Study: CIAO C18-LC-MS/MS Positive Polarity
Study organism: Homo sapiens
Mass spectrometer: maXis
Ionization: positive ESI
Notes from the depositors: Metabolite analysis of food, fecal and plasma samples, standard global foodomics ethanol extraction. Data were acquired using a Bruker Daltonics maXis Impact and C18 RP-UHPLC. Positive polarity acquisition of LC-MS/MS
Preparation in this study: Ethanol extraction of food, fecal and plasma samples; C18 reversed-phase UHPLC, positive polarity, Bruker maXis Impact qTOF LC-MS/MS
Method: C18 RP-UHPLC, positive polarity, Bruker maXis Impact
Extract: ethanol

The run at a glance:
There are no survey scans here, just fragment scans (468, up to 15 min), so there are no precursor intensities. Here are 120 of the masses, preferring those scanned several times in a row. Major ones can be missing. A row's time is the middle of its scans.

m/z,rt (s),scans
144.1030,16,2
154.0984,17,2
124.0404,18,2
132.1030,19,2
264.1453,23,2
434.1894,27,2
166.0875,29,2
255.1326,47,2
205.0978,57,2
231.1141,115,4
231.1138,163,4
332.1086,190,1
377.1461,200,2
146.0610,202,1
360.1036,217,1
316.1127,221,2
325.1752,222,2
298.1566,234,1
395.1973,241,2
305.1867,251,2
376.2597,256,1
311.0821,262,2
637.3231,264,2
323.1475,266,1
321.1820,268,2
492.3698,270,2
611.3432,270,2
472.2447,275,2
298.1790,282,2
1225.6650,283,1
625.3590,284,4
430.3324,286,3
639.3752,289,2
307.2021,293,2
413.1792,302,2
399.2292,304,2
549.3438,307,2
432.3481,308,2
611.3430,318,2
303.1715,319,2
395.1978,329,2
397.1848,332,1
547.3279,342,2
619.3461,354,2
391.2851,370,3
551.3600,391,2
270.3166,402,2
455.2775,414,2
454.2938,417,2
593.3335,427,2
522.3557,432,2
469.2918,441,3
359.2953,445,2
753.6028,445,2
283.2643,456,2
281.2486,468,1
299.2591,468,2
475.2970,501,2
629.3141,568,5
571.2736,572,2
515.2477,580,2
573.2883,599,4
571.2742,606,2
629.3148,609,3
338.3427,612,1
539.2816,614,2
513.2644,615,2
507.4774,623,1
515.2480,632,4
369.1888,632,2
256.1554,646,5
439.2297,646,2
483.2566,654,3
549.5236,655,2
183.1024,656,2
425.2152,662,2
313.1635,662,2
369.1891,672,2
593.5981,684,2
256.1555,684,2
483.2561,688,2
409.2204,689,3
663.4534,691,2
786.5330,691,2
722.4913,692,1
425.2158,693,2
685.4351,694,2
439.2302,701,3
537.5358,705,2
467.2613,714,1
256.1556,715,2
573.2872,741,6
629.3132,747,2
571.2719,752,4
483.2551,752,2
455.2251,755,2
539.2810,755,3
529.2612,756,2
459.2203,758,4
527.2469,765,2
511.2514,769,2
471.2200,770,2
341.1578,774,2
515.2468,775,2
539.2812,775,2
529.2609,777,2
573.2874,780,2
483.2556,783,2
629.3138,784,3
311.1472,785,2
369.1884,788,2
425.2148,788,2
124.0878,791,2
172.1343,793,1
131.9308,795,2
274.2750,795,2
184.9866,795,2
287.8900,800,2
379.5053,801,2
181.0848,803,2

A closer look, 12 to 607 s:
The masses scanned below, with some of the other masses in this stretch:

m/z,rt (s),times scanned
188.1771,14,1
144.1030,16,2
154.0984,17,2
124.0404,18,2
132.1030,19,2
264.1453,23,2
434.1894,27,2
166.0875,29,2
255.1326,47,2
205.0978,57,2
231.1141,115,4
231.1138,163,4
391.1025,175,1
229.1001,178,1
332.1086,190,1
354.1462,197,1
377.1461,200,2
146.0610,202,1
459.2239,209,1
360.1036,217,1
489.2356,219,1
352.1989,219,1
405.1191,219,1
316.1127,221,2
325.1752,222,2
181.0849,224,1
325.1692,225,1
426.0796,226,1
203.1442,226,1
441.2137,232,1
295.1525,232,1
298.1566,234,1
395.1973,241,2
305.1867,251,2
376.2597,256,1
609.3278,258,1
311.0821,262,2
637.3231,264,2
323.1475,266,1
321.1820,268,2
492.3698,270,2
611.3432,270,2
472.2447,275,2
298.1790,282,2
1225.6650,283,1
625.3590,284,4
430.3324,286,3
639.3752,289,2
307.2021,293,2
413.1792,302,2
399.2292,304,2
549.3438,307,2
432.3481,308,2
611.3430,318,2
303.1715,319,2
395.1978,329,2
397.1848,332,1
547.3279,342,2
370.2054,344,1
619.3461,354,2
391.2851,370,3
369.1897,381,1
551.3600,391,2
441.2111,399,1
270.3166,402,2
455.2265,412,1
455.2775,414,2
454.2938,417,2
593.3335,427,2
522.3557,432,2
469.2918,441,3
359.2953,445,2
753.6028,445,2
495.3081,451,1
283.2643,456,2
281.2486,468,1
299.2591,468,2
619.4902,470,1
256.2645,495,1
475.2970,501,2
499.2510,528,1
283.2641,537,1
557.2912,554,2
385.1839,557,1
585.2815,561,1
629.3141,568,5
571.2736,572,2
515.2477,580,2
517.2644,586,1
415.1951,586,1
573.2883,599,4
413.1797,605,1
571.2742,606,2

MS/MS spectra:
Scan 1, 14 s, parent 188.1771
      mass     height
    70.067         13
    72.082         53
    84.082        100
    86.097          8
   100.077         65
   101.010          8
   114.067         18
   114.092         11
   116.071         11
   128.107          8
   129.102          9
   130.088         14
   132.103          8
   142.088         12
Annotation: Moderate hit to N1-Acetylspermidine, CC(=O)NCCCNCCCCN; C9H21N3O as [M+H]+. The formula is firmer than the structure. Class: Organic acids and derivatives > Carboximidic acids and derivatives.
Peak assignments:
  114.092 C6H12NO+ (C3H10N2 lost)
  100.077 C5H10NO+ (C4H12N2 lost)
  86.097 C5H12N+
  84.082 C5H10N+
  72.082 C4H10N+
  70.067 C4H8N+

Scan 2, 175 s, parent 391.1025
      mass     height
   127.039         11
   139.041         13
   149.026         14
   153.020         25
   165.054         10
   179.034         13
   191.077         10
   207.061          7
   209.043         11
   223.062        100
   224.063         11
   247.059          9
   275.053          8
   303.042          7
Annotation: Ion C19H19O9+, likely [M+H]+ of C19H18O9; structure open. A better scan would help confirm this.
Peak assignments:
  223.062 C11H11O5+
  153.020 C7H5O4+
  139.041 C7H7O3+
  127.039 C6H7O3+

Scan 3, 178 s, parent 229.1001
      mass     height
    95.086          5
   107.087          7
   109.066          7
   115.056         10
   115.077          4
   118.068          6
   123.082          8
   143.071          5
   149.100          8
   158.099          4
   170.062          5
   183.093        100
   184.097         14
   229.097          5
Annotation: Fragments with one fitting formula: 115.056 C9H7+, 107.087 C8H11+. No confident formula. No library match.

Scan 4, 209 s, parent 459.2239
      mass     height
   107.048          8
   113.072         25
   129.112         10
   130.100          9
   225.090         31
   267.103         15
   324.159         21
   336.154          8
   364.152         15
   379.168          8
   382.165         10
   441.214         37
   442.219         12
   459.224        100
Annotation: Losses from the precursor: H2O to 441.214. Fragments with one fitting formula: 113.072 C5H9N2O+. Ranked ion formulas (unconfirmed): C21H32N4NaO6+, score 0.08. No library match.

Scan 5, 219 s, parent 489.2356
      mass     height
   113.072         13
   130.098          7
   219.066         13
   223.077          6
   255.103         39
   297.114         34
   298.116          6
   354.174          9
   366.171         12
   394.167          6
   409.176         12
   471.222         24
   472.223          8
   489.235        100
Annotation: Fragments with one fitting formula: 130.098 C5H12N3O+, 113.072 C5H9N2O+. No confident formula. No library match.

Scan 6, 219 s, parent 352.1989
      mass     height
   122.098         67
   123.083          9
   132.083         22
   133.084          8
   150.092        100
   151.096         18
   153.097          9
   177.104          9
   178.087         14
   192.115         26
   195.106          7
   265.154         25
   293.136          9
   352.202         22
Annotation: Fragments with one fitting formula: 132.083 C9H10N+, 122.098 C8H12N+. No confident formula. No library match.

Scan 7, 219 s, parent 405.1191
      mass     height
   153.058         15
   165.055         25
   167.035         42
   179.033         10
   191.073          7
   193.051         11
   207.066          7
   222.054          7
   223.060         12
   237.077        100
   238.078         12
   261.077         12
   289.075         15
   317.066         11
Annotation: Ion C20H21O9+, likely [M+H]+ of C20H20O9; structure open.
Peak assignments:
  289.075 C15H13O6+
  261.077 C14H13O5+
  237.077 C12H13O5+
  207.066 C11H11O4+
  193.051 C10H9O4+
  191.073 C11H11O3+
  167.035 C8H7O4+
  165.055 C9H9O3+

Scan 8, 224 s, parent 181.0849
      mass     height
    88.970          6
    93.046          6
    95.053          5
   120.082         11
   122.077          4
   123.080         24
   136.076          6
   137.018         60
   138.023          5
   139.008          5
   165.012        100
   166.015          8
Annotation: No confident formula. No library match.

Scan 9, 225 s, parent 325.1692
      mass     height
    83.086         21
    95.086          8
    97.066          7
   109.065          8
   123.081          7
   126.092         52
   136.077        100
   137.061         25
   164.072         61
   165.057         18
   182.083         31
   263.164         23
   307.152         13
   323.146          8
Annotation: Fragments with one fitting formula: 97.066 C6H9O+, 95.086 C7H11+, 83.086 C6H11+. Ranked ion formulas (unconfirmed): C17H26ClN2O2+, score 0.10. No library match.

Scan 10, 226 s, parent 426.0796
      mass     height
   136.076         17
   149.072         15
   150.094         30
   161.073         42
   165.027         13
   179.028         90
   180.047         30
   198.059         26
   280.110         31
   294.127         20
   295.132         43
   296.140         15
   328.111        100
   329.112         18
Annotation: Ion C17H20N3O6S2+, likely [M+H]+ of C17H19N3O6S2; structure open. Likely class: Benzimidazoles.
Peak assignments:
  295.132 C14H19N2O5+
  280.110 C16H14N3O2+
  198.059 C9H12NO2S+
  179.028 C8H7N2OS+
  161.073 C9H9N2O+
  149.072 C8H9N2O+
  136.076 C8H10NO+

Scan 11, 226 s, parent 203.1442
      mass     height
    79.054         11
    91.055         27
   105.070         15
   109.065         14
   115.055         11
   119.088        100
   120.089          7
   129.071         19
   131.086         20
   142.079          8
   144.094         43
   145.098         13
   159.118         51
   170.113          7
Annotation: Composition C14H19O+; not identified further.
Peak assignments:
  159.118 C12H15+ (C2H4O lost)
  144.094 C11H12+•
  131.086 C10H11+ (C4H8O lost)
  129.071 C10H9+ (C4H10O lost)
  115.055 C9H7+ (C5H12O lost)
  109.065 C7H9O+ (C7H10 lost)
  105.070 C8H9+ (C6H10O lost)
  91.055 C7H7+
  79.054 C6H7+

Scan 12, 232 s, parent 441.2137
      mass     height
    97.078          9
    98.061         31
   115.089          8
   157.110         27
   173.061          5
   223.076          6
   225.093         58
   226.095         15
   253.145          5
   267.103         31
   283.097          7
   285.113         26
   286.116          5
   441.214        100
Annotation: Fragments with one fitting formula: 157.110 C6H13N4O+, 98.061 C5H8NO+. No confident formula. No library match.

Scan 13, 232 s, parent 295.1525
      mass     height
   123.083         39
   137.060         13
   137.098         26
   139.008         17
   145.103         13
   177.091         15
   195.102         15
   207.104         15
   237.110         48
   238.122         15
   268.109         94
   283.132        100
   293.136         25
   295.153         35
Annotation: Tentative composition C12H19N6O3+. This spectrum alone may not be enough to confirm it.

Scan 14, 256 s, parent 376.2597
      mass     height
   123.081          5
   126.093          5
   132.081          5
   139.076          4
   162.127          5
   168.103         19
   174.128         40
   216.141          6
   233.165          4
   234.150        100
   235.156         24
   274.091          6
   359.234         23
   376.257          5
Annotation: Ion C21H34N3O3+, likely [M+H]+ of C21H33N3O3; structure open.
Peak assignments:
  359.234 C21H31N2O3+ (NH3 lost)
  234.150 C14H20NO2+
  216.141 C14H18NO+
  168.103 C9H14NO2+
  132.081 C9H10N+
  126.093 C7H12NO+

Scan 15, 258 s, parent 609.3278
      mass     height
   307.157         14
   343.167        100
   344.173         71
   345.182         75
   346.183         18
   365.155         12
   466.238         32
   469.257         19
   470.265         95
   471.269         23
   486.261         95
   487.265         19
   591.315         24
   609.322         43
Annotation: Tentative composition C33H45N4O7+.
Peak assignments:
  486.261 C26H36N3O6+
  466.238 C26H32N3O5+
  345.182 C19H25N2O4+
  344.173 C16H26NO7+
  343.167 C19H23N2O4+

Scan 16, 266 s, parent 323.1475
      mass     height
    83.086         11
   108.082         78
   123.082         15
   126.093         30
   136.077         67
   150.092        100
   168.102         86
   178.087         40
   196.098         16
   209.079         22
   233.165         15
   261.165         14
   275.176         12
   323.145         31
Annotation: Tentative composition C15H24NaO6+. This spectrum alone may not be enough to confirm it. Much of the strong signal is not assigned to this ion.

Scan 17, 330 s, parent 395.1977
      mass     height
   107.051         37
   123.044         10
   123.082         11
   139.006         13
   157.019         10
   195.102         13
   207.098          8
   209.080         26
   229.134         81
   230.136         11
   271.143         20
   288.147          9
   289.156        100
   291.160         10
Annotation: Ion C23H27N2O4+, likely [M+H]+ of C23H26N2O4; structure open. A better scan would help confirm this.
Peak assignments:
  289.156 C16H21N2O3+
  107.051 C7H7O+

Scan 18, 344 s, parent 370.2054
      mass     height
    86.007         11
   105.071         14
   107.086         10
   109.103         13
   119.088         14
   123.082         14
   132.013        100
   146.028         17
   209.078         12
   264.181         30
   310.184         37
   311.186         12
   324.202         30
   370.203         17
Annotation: Ion C19H32NO4S+, likely [M+H]+ of C19H31NO4S; structure open. Likely class: Carboxylic acids and derivatives.
Peak assignments:
  324.202 C18H30NO2S+ (CH2O2 lost)
  264.181 C16H26NS+
  146.028 C5H8NO2S+
  132.013 C4H6NO2S+
  109.103 C8H13+
  107.086 C8H11+
  105.071 C8H9+
  86.007 C3H4NS+

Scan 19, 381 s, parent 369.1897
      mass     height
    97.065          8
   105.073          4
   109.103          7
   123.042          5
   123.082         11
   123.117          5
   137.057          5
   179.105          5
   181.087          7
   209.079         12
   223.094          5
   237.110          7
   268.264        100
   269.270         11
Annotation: Tentative composition C19H29O7+. This spectrum alone may not be enough to confirm it. Much of the strong signal is not assigned to this ion.

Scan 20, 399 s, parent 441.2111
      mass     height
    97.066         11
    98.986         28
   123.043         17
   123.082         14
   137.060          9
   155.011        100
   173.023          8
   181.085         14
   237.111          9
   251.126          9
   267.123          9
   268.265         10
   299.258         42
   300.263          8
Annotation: Fragments with one fitting formula: 97.066 C6H9O+. No confident formula. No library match.

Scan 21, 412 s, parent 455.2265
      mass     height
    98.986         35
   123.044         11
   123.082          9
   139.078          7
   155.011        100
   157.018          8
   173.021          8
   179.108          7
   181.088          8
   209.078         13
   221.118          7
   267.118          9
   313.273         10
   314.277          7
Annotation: Fragments with one fitting formula: 139.078 C8H11O2+. No confident formula. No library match.

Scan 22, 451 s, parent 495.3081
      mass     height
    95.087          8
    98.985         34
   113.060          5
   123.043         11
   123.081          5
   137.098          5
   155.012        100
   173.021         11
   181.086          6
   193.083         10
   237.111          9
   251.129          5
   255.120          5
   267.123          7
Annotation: A weak lead: LPG O-18:2, C24H47O8P, [M+H]+.
Peak assignments:
  251.129 C14H19O4+
  155.012 C3H8O5P+
  113.060 C6H9O2+
  98.985 H4O4P+
  95.087 C7H11+

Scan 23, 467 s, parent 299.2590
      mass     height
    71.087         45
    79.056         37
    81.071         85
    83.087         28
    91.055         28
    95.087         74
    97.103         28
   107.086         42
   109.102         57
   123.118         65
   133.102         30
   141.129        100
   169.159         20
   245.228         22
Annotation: [M+H]+ of C18H34O3; best candidate, uncertain: 10-Oxooctadecanoic acid, CCCCCCCCC(=O)CCCCCCCCC(=O)O. Likely class: Fatty Acyls.
Peak assignments:
  245.228 C18H29+ (3 H2O lost)
  141.129 C9H17O+
  133.102 C10H13+
  123.118 C9H15+
  109.102 C8H13+
  107.086 C8H11+
  97.103 C7H13+
  95.087 C7H11+
  91.055 C7H7+
  83.087 C6H11+
  81.071 C6H9+
  79.056 C6H7+
  71.087 C5H11+
Possible structures for C18H34O3 [M+H]+ (probability):
  10-Oxooctadecanoic acid, CCCCCCCCC(=O)CCCCCCCCC(=O)O 0.65
  not listed 0.35

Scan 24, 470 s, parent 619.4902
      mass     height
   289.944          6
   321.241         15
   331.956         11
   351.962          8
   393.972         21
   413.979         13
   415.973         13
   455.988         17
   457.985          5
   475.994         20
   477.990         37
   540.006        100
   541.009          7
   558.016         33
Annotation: Tentative composition C36H68NaO6+. A better scan would help confirm this. Much of the strong signal is not assigned to this ion.

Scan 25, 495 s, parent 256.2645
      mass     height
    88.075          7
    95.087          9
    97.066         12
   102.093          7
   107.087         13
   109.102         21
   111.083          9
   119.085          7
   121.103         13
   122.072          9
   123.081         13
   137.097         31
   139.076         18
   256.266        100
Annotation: Composition C16H34NO+; not identified further. A better scan would help confirm this.

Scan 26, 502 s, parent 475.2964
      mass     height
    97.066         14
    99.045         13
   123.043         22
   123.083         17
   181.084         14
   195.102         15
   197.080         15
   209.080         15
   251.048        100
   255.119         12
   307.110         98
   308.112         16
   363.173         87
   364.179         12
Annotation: Ion C28H44O4P+, likely [M+H]+ of C28H43O4P; structure open. A better scan would help confirm this.
Peak assignments:
  363.173 C20H28O4P+
  307.110 C16H20O4P+
  255.119 C20H15+
  251.048 C12H12O4P+
  97.066 C6H9O+
Possible structures for C28H43O4P [M+H]+ (probability):
  bis(2,4-ditert-butylphenyl) hydrogen phosphate, CC(C)(C)c1ccc(OP(=O)(O)Oc2ccc(C(C)(C)C)cc2C(C)(C)C)c(C(C)(C)C)c1 0.36
  bis(2,6-ditert-butylphenyl) hydrogen phosphate, CC(C)(C)c1cccc(C(C)(C)C)c1OP(=O)(O)Oc1c(C(C)(C)C)cccc1C(C)(C)C 0.05
  bis(4-tert-butylphenyl) 2-ethylhexyl phosphate, CCCCC(CC)COP(=O)(Oc1ccc(C(C)(C)C)cc1)Oc1ccc(C(C)(C)C)cc1 0.03
  CC(C)(C)CC(C)(C)c1ccc(OP(=O)(O)Oc2ccc(C(C)(C)CC(C)(C)C)cc2)cc1 0.03
  not listed 0.53

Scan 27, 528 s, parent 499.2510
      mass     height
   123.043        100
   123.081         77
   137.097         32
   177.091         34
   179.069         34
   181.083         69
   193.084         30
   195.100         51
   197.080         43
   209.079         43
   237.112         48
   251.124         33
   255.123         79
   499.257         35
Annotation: Tentative composition C23H40NaO10+.
Peak assignments:
  499.257 C23H40NaO10+ (precursor)
  255.123 C11H20NaO5+
  193.084 C9H14NaO3+
  179.069 C8H12NaO3+
  177.091 C9H14NaO2+

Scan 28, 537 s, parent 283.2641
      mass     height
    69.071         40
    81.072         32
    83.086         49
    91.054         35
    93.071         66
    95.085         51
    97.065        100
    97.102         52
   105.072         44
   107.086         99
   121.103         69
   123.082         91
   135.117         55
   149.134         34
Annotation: Ion C18H35O2+, likely [M+H]+ of C18H34O2; structure open.
Peak assignments:
  149.134 C11H17+
  135.117 C10H15+
  107.086 C8H11+
  105.072 C8H9+
  97.102 C7H13+
  97.065 C6H9O+
  93.071 C7H9+
  91.054 C7H7+
  83.086 C6H11+
  69.071 C5H9+

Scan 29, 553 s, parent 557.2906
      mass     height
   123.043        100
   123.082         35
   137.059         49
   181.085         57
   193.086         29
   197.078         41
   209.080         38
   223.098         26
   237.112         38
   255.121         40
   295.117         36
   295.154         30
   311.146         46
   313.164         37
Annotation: No confident formula. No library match.

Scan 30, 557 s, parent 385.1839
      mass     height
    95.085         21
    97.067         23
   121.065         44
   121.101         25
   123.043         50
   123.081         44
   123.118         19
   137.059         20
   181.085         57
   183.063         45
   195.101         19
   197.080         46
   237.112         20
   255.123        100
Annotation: Fragments with one fitting formula: 123.118 C9H15+, 97.067 C6H9O+. No confident formula. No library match.

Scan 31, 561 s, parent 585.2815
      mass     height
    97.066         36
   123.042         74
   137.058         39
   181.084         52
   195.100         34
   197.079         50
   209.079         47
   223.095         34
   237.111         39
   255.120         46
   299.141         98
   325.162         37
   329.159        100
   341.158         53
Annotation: Fragments with one fitting formula: 97.066 C6H9O+. No confident formula. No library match.

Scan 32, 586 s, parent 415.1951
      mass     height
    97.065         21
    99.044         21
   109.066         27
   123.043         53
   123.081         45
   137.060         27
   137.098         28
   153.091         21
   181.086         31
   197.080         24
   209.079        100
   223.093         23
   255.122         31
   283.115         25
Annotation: No confident formula. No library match.

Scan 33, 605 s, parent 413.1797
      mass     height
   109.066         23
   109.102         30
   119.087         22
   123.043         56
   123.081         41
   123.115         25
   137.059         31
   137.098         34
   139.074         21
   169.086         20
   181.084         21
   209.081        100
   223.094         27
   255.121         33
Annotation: Fragments with one fitting formula: 119.087 C9H11+, 109.102 C8H13+, 109.066 C7H9O+. No confident formula. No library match.

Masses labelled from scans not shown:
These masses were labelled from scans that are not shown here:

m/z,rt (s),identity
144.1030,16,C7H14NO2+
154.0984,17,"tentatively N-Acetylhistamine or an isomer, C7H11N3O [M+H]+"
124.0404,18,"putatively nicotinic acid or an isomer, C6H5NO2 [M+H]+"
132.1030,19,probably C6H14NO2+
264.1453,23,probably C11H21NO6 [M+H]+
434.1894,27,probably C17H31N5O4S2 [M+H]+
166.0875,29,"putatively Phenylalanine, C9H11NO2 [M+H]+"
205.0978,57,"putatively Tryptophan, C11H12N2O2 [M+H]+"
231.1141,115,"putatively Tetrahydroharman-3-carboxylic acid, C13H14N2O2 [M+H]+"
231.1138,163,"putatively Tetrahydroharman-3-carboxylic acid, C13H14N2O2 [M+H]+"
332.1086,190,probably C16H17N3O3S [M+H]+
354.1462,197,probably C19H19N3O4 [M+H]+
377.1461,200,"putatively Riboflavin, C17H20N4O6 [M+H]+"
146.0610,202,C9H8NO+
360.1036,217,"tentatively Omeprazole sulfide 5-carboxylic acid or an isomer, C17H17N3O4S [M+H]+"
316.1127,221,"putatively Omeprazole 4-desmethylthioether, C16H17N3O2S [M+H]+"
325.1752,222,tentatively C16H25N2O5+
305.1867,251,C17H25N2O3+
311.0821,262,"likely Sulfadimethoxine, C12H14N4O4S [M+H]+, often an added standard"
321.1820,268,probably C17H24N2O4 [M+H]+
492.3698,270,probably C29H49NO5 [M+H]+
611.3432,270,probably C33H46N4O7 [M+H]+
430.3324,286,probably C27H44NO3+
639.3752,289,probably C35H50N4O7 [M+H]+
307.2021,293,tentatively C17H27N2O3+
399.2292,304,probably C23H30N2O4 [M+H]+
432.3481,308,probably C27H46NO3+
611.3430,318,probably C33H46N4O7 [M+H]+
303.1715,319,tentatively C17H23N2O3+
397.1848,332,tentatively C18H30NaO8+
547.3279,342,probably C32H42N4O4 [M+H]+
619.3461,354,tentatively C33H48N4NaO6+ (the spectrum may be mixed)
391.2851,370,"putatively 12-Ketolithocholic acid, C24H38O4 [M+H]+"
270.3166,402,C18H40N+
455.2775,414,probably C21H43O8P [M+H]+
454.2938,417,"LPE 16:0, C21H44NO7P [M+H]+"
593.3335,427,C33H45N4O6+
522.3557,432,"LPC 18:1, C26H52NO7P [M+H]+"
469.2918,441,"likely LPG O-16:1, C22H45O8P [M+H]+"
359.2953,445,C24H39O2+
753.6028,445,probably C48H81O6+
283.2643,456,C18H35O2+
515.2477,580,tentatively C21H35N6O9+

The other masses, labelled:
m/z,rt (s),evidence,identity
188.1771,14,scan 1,"tentatively N1-Acetylspermidine or an isomer, C9H21N3O [M+H]+"
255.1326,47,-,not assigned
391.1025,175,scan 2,probably C19H18O9 [M+H]+
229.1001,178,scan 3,not assigned
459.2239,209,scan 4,not assigned
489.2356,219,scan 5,not assigned
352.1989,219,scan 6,not assigned
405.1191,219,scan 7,probably C20H20O9 [M+H]+
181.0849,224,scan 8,not assigned
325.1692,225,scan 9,not assigned
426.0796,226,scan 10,probably C17H19N3O6S2 [M+H]+
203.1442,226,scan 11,C14H19O+
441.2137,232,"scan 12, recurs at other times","not assigned (perhaps background, or a peak's tail)"
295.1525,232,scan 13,tentatively C12H19N6O3+
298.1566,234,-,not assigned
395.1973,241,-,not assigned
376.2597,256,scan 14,probably C21H33N3O3 [M+H]+
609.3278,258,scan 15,tentatively C33H45N4O7+
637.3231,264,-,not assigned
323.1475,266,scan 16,tentatively C15H24NaO6+ (the spectrum may be mixed)
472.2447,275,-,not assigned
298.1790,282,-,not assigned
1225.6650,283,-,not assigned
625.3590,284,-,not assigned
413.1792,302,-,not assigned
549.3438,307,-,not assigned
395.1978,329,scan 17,probably C23H26N2O4 [M+H]+
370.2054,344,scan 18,probably C19H31NO4S [M+H]+
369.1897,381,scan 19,tentatively C19H29O7+ (the spectrum may be mixed)
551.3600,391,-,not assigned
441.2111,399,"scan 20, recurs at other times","not assigned (perhaps background, or a peak's tail)"
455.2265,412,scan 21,not assigned
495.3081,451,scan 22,"tentatively LPG O-18:2, C24H47O8P [M+H]+"
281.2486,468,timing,probably [M+H-H2O]+ of the molecule that gives 299.2591 (tentatively 10-Oxooctadecanoic acid)
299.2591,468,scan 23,"tentatively 10-Oxooctadecanoic acid, C18H34O3 [M+H]+"
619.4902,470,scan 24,tentatively C36H68NaO6+ (the spectrum may be mixed)
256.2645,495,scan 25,probably C16H34NO+
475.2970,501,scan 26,probably C28H43O4P [M+H]+
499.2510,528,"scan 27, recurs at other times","tentatively C23H40NaO10+ (perhaps background, or a peak's tail)"
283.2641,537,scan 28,probably C18H34O2 [M+H]+
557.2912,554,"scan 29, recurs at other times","not assigned (perhaps background, or a peak's tail)"
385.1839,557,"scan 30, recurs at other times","not assigned (perhaps background, or a peak's tail)"
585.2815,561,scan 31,not assigned
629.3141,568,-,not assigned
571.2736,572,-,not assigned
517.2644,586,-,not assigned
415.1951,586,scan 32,not assigned
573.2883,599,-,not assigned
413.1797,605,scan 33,not assigned
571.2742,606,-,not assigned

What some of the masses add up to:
- At 468 s, 2 masses probably come from one molecule, tentatively 10-Oxooctadecanoic acid (C18H34O3): 299.2591 [M+H]+ and 281.2486 [M+H-H2O]+.